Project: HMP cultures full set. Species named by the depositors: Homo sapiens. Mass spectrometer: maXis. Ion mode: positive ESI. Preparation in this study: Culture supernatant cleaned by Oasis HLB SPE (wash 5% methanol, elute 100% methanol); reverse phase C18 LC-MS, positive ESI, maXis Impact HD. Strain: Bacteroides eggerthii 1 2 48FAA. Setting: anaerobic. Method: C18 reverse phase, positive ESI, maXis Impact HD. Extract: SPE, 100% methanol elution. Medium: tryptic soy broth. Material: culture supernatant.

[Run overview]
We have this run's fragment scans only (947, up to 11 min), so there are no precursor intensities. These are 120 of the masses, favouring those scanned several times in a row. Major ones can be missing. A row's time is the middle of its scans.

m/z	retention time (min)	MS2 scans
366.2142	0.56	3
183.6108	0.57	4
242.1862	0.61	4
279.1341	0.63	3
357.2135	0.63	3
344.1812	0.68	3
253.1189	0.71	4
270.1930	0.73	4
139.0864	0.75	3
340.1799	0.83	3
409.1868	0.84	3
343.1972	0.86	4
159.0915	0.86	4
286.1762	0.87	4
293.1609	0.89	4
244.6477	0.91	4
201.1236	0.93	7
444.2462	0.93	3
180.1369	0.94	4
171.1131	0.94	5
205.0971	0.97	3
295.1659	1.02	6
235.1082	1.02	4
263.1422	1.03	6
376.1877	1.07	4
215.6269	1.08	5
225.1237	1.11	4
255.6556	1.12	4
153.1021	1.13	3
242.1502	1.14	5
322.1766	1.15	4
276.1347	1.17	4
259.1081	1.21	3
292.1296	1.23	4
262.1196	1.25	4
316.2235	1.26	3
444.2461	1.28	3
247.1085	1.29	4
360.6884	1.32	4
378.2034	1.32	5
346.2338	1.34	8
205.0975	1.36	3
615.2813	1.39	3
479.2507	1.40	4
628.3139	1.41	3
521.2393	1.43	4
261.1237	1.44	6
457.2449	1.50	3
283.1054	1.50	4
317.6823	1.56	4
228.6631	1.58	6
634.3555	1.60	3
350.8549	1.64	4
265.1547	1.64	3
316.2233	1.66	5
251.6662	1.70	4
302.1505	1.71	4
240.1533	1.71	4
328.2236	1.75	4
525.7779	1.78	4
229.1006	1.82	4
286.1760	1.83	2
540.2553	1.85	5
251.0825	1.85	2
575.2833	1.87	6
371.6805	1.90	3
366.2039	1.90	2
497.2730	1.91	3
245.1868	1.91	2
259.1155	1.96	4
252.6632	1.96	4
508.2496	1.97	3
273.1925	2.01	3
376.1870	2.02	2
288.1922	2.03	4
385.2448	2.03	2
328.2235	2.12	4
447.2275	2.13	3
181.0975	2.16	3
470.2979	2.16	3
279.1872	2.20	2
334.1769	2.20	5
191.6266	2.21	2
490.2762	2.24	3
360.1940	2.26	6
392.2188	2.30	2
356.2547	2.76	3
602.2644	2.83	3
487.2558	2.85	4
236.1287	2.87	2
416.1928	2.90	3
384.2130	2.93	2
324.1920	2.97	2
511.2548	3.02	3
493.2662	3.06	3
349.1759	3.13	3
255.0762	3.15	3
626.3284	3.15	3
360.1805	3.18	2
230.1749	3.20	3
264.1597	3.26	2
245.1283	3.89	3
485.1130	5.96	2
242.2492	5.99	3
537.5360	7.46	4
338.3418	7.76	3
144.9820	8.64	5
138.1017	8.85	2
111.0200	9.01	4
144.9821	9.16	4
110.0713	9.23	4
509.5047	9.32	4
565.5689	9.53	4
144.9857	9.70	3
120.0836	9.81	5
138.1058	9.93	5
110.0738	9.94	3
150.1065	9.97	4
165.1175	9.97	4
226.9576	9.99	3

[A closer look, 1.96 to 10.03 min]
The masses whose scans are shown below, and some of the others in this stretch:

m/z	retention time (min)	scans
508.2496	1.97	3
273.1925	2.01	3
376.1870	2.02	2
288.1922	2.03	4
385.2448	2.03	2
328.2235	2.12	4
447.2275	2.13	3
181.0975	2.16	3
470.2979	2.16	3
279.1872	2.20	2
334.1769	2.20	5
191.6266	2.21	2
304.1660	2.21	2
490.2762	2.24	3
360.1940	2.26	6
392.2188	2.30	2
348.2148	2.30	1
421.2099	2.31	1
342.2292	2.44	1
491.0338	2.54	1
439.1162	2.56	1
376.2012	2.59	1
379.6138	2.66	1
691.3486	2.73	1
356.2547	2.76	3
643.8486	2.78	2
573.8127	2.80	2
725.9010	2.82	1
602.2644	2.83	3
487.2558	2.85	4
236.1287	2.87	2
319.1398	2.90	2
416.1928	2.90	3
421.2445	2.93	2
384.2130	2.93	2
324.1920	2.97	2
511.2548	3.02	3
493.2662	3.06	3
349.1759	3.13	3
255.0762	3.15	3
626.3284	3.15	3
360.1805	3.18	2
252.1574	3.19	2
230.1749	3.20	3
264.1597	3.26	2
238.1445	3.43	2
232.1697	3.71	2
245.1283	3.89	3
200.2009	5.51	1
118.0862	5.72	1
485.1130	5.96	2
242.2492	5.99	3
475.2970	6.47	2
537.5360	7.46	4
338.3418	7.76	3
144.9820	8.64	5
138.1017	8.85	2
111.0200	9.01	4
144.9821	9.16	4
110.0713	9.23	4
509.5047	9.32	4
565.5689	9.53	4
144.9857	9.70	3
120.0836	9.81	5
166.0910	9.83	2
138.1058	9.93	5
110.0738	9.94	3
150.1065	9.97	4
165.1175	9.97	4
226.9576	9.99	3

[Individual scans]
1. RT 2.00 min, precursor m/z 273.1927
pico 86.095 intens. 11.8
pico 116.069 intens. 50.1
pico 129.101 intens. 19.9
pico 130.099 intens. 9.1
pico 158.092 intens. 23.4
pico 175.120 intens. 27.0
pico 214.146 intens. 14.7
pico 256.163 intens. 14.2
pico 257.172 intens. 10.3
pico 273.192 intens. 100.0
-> C12H25N4O3+; most likely C12H24N4O3 as [M+H]+. No structure assigned. Likely class: Carboxylic acids and derivatives.
Structure candidates for C12H24N4O3 [M+H]+, most likely first: CCCCCC(=O)OC(=O)C(N)CCCN=C(N)N, p=16%; Arg-C6:0, CCCCCC(=O)NC(CCCNC(=N)N)C(=O)O (in silico), p=11%; something else, p=73%

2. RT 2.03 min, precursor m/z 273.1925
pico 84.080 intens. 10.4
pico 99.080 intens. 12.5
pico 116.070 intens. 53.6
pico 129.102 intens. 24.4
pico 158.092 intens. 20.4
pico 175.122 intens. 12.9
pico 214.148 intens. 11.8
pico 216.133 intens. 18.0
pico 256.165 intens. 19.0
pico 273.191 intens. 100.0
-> C12H25N4O3+; most likely C12H24N4O3 as [M+H]+. No structure assigned. Likely class: Carboxylic acids and derivatives.
Structure candidates for C12H24N4O3 [M+H]+, most likely first: Arg-C6:0, CCCCCC(=O)NC(CCCNC(=N)N)C(=O)O (in silico), p=19%; CCCCCC(=O)NC(=N)NCCCC(N)C(=O)O (in silico), p=3%; something else, p=78%

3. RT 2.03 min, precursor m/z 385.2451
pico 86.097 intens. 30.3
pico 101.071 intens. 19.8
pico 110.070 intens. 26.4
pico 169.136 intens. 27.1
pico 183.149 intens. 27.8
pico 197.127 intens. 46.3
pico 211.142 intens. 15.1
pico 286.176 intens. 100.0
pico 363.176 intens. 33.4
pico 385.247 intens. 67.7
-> C18H33N4O5+; most likely C18H32N4O5 as [M+H]+. No structure assigned.
Structure candidates for C18H32N4O5 [M+H]+, most likely first: CC(C)CC(NC(=O)C1CCCN1C(=O)C(N)C(C)C)C(=O)NCC(=O)O (in silico), p=15%; CCC(C)C(NC(=O)C1CCCN1C(=O)C(N)C(C)C)C(=O)NCC(=O)O (in silico), p=4%; something else, p=81%

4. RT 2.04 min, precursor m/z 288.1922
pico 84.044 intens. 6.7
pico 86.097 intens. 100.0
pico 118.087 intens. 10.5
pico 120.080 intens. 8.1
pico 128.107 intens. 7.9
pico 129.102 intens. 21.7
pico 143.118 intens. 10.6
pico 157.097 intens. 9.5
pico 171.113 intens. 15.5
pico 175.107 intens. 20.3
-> C13H26N3O4+; most likely C13H25N3O4 as [M+H]+. No structure assigned. Likely class: Polypeptides.
Structure candidates for C13H25N3O4 [M+H]+, most likely first: Leu-Gly-Val, CC(C)CC(N)C(=O)NCC(=O)NC(C(=O)O)C(C)C, p=28%; Ile-Gly-Val, CCC(C)C(N)C(=O)NCC(=O)NC(C(=O)O)C(C)C, p=17%; something else, p=55%

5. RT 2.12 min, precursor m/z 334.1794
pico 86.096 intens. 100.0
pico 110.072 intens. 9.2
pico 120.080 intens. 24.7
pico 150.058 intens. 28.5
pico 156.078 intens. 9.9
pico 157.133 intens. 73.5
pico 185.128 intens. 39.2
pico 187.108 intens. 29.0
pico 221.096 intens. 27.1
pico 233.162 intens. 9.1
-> C14H28N3O4S+; most likely C14H27N3O4S as [M+H]+. No structure assigned.
Structure candidates for C14H27N3O4S [M+H]+, most likely first: Ile-Ala-Met, CCC(C)C(N)C(=O)NC(C)C(=O)NC(CCSC)C(=O)O, p=7%; Leu-Ala-Met, CSCCC(NC(=O)C(C)NC(=O)C(N)CC(C)C)C(=O)O, p=7%; something else, p=86%

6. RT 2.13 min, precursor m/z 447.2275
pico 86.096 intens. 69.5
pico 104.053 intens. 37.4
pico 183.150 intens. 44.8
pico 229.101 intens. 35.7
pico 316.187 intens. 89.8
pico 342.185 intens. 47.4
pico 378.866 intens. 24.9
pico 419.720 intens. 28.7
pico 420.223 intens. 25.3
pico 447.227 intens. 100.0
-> Fragments: 342.185 C16H28N3O3S+, 316.187 C14H26N3O5+, 104.053 C4H10NS+, 86.096 C5H12N+. C19H35N4O6S+; most likely C19H34N4O6S as [M+H]+. No structure assigned.
Structure candidates for C19H34N4O6S [M+H]+, most likely first: CSCCC(N)C(=O)N1CCCC1C(=O)NC(CC(C)C)C(=O)NC(CO)C(=O)O (in silico), p=8%; CCC(C)C(NC(=O)C1CCCN1C(=O)C(N)CCSC)C(=O)NC(CO)C(=O)O (in silico), p=7%; something else, p=85%

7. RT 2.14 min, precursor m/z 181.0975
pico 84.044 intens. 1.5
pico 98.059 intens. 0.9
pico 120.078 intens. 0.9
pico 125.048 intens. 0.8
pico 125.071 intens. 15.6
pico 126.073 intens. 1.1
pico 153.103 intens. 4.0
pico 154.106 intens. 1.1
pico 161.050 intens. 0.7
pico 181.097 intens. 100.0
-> Composition C9H13N2O2+; not identified further.

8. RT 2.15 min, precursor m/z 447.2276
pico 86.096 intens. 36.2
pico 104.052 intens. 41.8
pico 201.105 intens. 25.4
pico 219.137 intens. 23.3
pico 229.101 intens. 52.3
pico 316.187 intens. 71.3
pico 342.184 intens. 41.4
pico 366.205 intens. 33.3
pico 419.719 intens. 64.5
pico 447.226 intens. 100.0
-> Assigned ions: 342.184 C16H28N3O3S+, 316.187 C14H26N3O5+, 104.052 C4H10NS+, 86.096 C5H12N+. C19H35N4O6S+; most likely C19H34N4O6S as [M+H]+. No structure assigned.

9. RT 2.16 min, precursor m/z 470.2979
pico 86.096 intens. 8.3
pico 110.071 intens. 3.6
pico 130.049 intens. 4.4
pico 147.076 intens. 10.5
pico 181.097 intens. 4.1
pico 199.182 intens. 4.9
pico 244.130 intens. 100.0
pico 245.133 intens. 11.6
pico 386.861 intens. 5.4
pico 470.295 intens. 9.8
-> C22H40N5O6+; most likely C22H39N5O6 as [M+H]+. No structure assigned. Likely class: Polypeptides.

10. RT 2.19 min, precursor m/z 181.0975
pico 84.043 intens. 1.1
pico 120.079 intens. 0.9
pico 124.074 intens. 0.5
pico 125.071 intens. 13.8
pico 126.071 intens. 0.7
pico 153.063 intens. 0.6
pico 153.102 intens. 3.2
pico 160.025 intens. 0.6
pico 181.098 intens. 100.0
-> Assigned product ions: 153.102 C8H13N2O+, 125.071 C6H9N2O+, 84.043 C4H6NO+. Composition C9H13N2O2+; not identified further.

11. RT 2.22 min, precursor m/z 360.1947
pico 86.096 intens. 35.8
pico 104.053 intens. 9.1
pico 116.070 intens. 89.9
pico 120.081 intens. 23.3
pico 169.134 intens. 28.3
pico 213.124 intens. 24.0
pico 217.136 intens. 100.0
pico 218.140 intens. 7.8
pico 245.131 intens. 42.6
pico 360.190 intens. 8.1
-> Peaks explained: 217.136 C10H21N2OS+, 116.070 C5H10NO2+. C16H30N3O4S+; most likely C16H29N3O4S as [M+H]+. No structure assigned. Likely class: Carboxylic acids and derivatives.
Structure candidates for C16H29N3O4S [M+H]+, most likely first: Leu-Met-Pro, CSCCC(NC(=O)C(N)CC(C)C)C(=O)N1CCCC1C(=O)O, p=13%; something else, p=87%

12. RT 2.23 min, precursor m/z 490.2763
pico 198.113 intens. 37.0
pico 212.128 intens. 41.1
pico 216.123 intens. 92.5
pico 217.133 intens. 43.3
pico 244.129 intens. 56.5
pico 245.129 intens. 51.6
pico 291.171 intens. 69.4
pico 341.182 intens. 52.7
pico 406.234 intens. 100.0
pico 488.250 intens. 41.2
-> C22H40N3O9+; most likely C22H39N3O9 as [M+H]+. No structure assigned.

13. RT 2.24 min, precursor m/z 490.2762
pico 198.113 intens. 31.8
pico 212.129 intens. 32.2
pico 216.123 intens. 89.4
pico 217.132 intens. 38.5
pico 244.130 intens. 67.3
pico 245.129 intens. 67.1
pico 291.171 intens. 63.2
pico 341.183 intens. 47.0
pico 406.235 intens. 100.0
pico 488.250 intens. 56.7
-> Assigned product ions: 406.235 C21H32N3O5+, 245.129 C14H17N2O2+, 216.123 C10H18NO4+. C22H40N3O9+; most likely C22H39N3O9 as [M+H]+. No structure assigned. Likely class: Carboxylic acids and derivatives.

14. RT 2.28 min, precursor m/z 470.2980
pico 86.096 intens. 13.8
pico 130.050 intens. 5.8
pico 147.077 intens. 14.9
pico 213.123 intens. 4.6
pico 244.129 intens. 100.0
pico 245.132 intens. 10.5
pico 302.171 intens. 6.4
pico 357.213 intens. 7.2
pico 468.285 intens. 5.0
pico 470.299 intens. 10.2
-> C22H40N5O6+; most likely C22H39N5O6 as [M+H]+. No structure assigned. Likely class: Polypeptides.

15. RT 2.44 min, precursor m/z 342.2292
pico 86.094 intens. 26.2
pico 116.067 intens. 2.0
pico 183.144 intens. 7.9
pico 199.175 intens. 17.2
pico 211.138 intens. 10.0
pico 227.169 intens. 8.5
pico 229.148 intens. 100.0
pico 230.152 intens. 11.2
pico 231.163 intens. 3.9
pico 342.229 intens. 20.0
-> Best ion formula, uncertain: C18H32NO5+. The call may need more than this one scan.

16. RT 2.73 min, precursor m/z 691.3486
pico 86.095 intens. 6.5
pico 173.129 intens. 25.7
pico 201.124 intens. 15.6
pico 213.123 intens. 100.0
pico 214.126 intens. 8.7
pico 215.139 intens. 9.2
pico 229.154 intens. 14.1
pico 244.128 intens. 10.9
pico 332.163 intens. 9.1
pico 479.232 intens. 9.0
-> By mass alone: 86.095 C5H12N+. No formula scored well. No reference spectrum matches.

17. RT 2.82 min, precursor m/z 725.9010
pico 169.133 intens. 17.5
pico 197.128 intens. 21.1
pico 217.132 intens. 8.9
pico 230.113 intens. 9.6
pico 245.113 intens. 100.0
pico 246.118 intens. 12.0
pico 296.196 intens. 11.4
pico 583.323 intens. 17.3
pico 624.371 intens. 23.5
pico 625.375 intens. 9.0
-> No formula scored well. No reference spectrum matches.

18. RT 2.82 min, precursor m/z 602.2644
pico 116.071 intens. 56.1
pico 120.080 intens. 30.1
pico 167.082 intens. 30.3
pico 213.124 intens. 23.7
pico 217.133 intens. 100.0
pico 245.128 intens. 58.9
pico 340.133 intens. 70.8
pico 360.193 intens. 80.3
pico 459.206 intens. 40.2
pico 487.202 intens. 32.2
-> C29H40N5O7S+; most likely C29H39N5O7S as [M+H]+. No structure assigned.
Structure candidates for C29H39N5O7S [M+H]+, most likely first: CSCCC(NC(=O)C1CCC(=O)N1)C(=O)N1CCCC1C(=O)NC(Cc1ccccc1)C(=O)N1CCCC1C(=O)O (in silico), p=22%; something else, p=78%

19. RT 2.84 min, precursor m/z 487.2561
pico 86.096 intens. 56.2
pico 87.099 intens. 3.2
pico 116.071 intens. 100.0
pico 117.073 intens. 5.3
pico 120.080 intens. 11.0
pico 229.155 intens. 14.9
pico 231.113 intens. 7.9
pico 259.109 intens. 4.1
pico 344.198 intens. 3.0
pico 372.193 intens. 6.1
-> C25H35N4O6+; most likely C25H34N4O6 as [M+H]+. No structure assigned. Likely class: Polypeptides.
Structure candidates for C25H34N4O6 [M+H]+, most likely first: CC(C)CC(NC(=O)C(Cc1ccccc1)NC(=O)C1CCC(=O)N1)C(=O)N1CCCC1C(=O)O (in silico), p=9%; CCC(C)C(NC(=O)C(Cc1ccccc1)NC(=O)C1CCC(=O)N1)C(=O)N1CCCC1C(=O)O (in silico), p=5%; something else, p=86%

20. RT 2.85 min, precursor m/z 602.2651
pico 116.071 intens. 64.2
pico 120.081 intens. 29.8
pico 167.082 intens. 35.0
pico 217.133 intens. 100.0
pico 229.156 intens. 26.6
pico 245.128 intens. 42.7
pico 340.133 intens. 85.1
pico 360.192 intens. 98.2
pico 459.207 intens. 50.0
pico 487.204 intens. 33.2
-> C29H40N5O7S+; most likely C29H39N5O7S as [M+H]+. No structure assigned.
Structure candidates for C29H39N5O7S [M+H]+, most likely first: CSCCC(NC(=O)C1CCC(=O)N1)C(=O)N1CCCC1C(=O)NC(Cc1ccccc1)C(=O)N1CCCC1C(=O)O (in silico), p=21%; something else, p=79%

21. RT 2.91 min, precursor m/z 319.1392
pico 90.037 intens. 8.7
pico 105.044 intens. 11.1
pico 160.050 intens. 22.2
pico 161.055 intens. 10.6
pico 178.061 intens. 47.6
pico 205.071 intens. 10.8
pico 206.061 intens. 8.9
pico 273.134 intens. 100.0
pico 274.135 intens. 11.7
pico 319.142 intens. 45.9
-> Losses from the precursor: CH2O2 to 273.134. C15H19N4O4+; most likely C15H18N4O4 as [M+H]+. No structure assigned. Likely class: Carboxylic acids and derivatives. This scan alone may not settle the call.

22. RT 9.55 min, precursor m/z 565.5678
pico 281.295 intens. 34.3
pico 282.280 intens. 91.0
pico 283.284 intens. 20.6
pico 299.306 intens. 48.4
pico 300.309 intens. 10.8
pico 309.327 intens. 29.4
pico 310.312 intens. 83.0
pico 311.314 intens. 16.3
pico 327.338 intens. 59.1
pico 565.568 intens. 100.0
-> Likely N-[2-(hexadecanoylamino)ethyl]octadecanamide, CCCCCCCCCCCCCCCCCC(=O)NCCNC(=O)CCCCCCCCCCCCCCC or a close isomer (C36H72N2O2, [M+H]+). Likely class: Fatty Acyls.

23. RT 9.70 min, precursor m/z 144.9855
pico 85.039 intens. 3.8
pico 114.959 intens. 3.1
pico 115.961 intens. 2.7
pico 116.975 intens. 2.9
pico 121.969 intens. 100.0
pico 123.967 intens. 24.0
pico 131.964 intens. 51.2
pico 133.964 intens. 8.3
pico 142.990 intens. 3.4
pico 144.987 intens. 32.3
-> Reads as inorganic or metal-containing ion. This scan alone may not settle the call.

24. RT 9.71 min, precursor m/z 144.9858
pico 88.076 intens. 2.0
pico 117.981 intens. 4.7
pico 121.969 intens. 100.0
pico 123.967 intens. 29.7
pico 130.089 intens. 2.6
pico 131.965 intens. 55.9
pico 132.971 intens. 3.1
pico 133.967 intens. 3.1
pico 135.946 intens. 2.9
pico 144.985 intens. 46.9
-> Reads as inorganic or metal-containing ion. This scan alone may not settle the call.

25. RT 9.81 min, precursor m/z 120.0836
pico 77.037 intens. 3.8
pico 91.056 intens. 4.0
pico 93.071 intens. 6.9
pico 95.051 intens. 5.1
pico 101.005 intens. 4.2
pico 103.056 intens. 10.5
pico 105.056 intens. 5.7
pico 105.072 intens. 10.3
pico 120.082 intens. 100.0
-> Losses from the precursor: NH3 to 103.056. Best ion formula, uncertain: C5H14NS+.

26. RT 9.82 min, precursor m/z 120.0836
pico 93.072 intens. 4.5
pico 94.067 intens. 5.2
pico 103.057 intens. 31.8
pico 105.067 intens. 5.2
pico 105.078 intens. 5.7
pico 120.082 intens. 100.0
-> Losses from the precursor: NH3 to 103.057, HCN to 93.072. Ranked ion formulas (unconfirmed): C5H14NS+ 0.62. Top candidate: [M+H]+ of C5H13NS. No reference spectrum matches.

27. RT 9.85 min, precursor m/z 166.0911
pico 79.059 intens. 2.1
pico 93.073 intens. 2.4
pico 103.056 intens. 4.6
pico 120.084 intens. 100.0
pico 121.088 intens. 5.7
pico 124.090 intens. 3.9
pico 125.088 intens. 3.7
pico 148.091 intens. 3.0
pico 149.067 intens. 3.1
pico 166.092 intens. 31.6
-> C6H16NO2S+; most likely C6H15NO2S as [M+H]+. No structure assigned.

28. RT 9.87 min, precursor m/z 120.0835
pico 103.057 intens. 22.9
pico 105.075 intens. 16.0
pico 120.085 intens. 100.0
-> Losses from the precursor: NH3 to 103.057. Best ion formula, uncertain: C5H14NS+.

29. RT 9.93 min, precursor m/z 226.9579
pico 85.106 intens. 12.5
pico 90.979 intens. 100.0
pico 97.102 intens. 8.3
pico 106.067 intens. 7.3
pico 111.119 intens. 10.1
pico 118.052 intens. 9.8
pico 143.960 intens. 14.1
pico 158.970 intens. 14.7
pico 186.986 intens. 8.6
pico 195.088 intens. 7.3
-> Reads as inorganic or metal-containing ion. This scan alone may not settle the call.

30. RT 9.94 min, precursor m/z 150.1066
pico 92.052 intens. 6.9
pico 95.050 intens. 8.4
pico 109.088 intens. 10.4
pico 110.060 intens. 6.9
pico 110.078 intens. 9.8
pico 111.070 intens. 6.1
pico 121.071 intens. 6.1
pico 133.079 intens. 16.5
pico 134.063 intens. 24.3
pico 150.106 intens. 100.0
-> Losses from the precursor: NH3 to 133.079. By mass alone: 95.050 C6H7O+. No formula scored well. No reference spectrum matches.

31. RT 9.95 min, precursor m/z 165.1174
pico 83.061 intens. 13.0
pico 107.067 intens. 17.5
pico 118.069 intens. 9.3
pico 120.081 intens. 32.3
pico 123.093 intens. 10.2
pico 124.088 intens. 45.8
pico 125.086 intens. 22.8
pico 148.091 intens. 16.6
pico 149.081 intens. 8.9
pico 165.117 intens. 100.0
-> Losses from the precursor: NH3 to 148.091. No formula scored well. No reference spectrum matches.

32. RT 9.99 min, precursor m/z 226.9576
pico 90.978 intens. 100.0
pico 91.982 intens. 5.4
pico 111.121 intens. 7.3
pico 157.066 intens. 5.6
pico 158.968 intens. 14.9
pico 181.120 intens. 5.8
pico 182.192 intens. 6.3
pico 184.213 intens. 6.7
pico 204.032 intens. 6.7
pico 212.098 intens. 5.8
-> Reads as inorganic or metal-containing ion. This scan alone may not settle the call.

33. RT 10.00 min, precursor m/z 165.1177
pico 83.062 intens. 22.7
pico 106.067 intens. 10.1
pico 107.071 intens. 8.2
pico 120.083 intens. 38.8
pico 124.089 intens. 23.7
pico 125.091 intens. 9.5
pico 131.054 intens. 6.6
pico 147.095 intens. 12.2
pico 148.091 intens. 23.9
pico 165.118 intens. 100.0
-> The ion at 83.062 would be the monomer if this is a proton-bound dimer. Losses from the precursor: NH3 to 148.091. No formula scored well. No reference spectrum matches.

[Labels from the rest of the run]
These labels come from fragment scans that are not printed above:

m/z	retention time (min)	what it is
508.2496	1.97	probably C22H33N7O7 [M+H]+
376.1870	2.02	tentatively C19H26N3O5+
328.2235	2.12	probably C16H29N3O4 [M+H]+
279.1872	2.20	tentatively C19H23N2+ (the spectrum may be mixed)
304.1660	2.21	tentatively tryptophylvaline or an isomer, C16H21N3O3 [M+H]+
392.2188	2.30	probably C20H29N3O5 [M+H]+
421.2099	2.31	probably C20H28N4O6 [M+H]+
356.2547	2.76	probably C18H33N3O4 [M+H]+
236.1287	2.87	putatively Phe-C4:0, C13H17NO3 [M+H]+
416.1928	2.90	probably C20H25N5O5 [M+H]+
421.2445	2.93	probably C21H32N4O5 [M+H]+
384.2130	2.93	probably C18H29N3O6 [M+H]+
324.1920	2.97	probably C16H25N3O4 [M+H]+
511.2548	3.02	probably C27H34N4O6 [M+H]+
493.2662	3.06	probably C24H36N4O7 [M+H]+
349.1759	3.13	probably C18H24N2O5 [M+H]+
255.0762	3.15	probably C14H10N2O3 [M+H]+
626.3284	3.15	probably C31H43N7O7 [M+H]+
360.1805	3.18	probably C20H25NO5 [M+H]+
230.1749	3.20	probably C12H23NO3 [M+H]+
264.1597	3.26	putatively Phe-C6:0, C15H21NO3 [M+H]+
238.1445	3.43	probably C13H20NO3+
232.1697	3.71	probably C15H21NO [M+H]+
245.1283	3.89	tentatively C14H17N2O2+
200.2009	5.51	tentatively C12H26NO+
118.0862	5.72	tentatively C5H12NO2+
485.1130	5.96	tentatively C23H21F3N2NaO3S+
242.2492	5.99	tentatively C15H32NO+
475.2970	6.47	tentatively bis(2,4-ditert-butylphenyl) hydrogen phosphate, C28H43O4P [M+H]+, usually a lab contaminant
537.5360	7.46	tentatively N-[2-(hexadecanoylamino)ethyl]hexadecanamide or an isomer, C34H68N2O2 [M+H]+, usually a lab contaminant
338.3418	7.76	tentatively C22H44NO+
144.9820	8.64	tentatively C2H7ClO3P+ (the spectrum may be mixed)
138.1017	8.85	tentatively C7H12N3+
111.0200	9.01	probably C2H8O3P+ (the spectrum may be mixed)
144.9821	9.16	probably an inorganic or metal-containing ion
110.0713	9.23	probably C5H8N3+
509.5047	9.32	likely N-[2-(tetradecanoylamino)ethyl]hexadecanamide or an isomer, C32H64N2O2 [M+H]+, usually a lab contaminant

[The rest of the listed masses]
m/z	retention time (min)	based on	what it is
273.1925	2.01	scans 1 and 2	probably C12H24N4O3 [M+H]+
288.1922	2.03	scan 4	probably C13H25N3O4 [M+H]+
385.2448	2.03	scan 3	probably C18H32N4O5 [M+H]+
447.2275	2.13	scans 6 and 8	probably C19H34N4O6S [M+H]+
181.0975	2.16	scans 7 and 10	C9H13N2O2+
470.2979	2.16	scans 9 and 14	probably C22H39N5O6 [M+H]+
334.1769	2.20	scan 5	probably C14H27N3O4S [M+H]+
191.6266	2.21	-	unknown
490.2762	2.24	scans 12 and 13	probably C22H39N3O9 [M+H]+
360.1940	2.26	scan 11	probably C16H29N3O4S [M+H]+
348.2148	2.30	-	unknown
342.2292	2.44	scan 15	tentatively C18H32NO5+
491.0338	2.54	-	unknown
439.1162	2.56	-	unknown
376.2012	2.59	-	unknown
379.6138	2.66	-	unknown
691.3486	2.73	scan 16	unknown
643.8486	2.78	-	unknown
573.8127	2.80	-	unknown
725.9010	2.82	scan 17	unknown
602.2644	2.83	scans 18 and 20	probably C29H39N5O7S [M+H]+
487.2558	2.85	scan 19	probably C25H34N4O6 [M+H]+
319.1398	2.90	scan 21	probably C15H18N4O4 [M+H]+
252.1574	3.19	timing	probably [M+Na]+ of the molecule that gives 230.1749 (C12H23NO3)
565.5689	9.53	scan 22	likely N-[2-(hexadecanoylamino)ethyl]octadecanamide or an isomer, C36H72N2O2 [M+H]+, usually a lab contaminant
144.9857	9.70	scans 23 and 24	probably an inorganic or metal-containing ion
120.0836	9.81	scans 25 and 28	tentatively C5H14NS+
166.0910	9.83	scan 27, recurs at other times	probably C6H15NO2S [M+H]+ (perhaps background, or a peak's tail)
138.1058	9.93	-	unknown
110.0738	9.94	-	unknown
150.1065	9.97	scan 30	unknown
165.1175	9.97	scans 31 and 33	unknown
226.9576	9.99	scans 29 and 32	probably an inorganic or metal-containing ion

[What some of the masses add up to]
- At 3.20 min, 2 masses probably come from one molecule, C12H23NO3: 230.1749 [M+H]+ and 252.1574 [M+Na]+.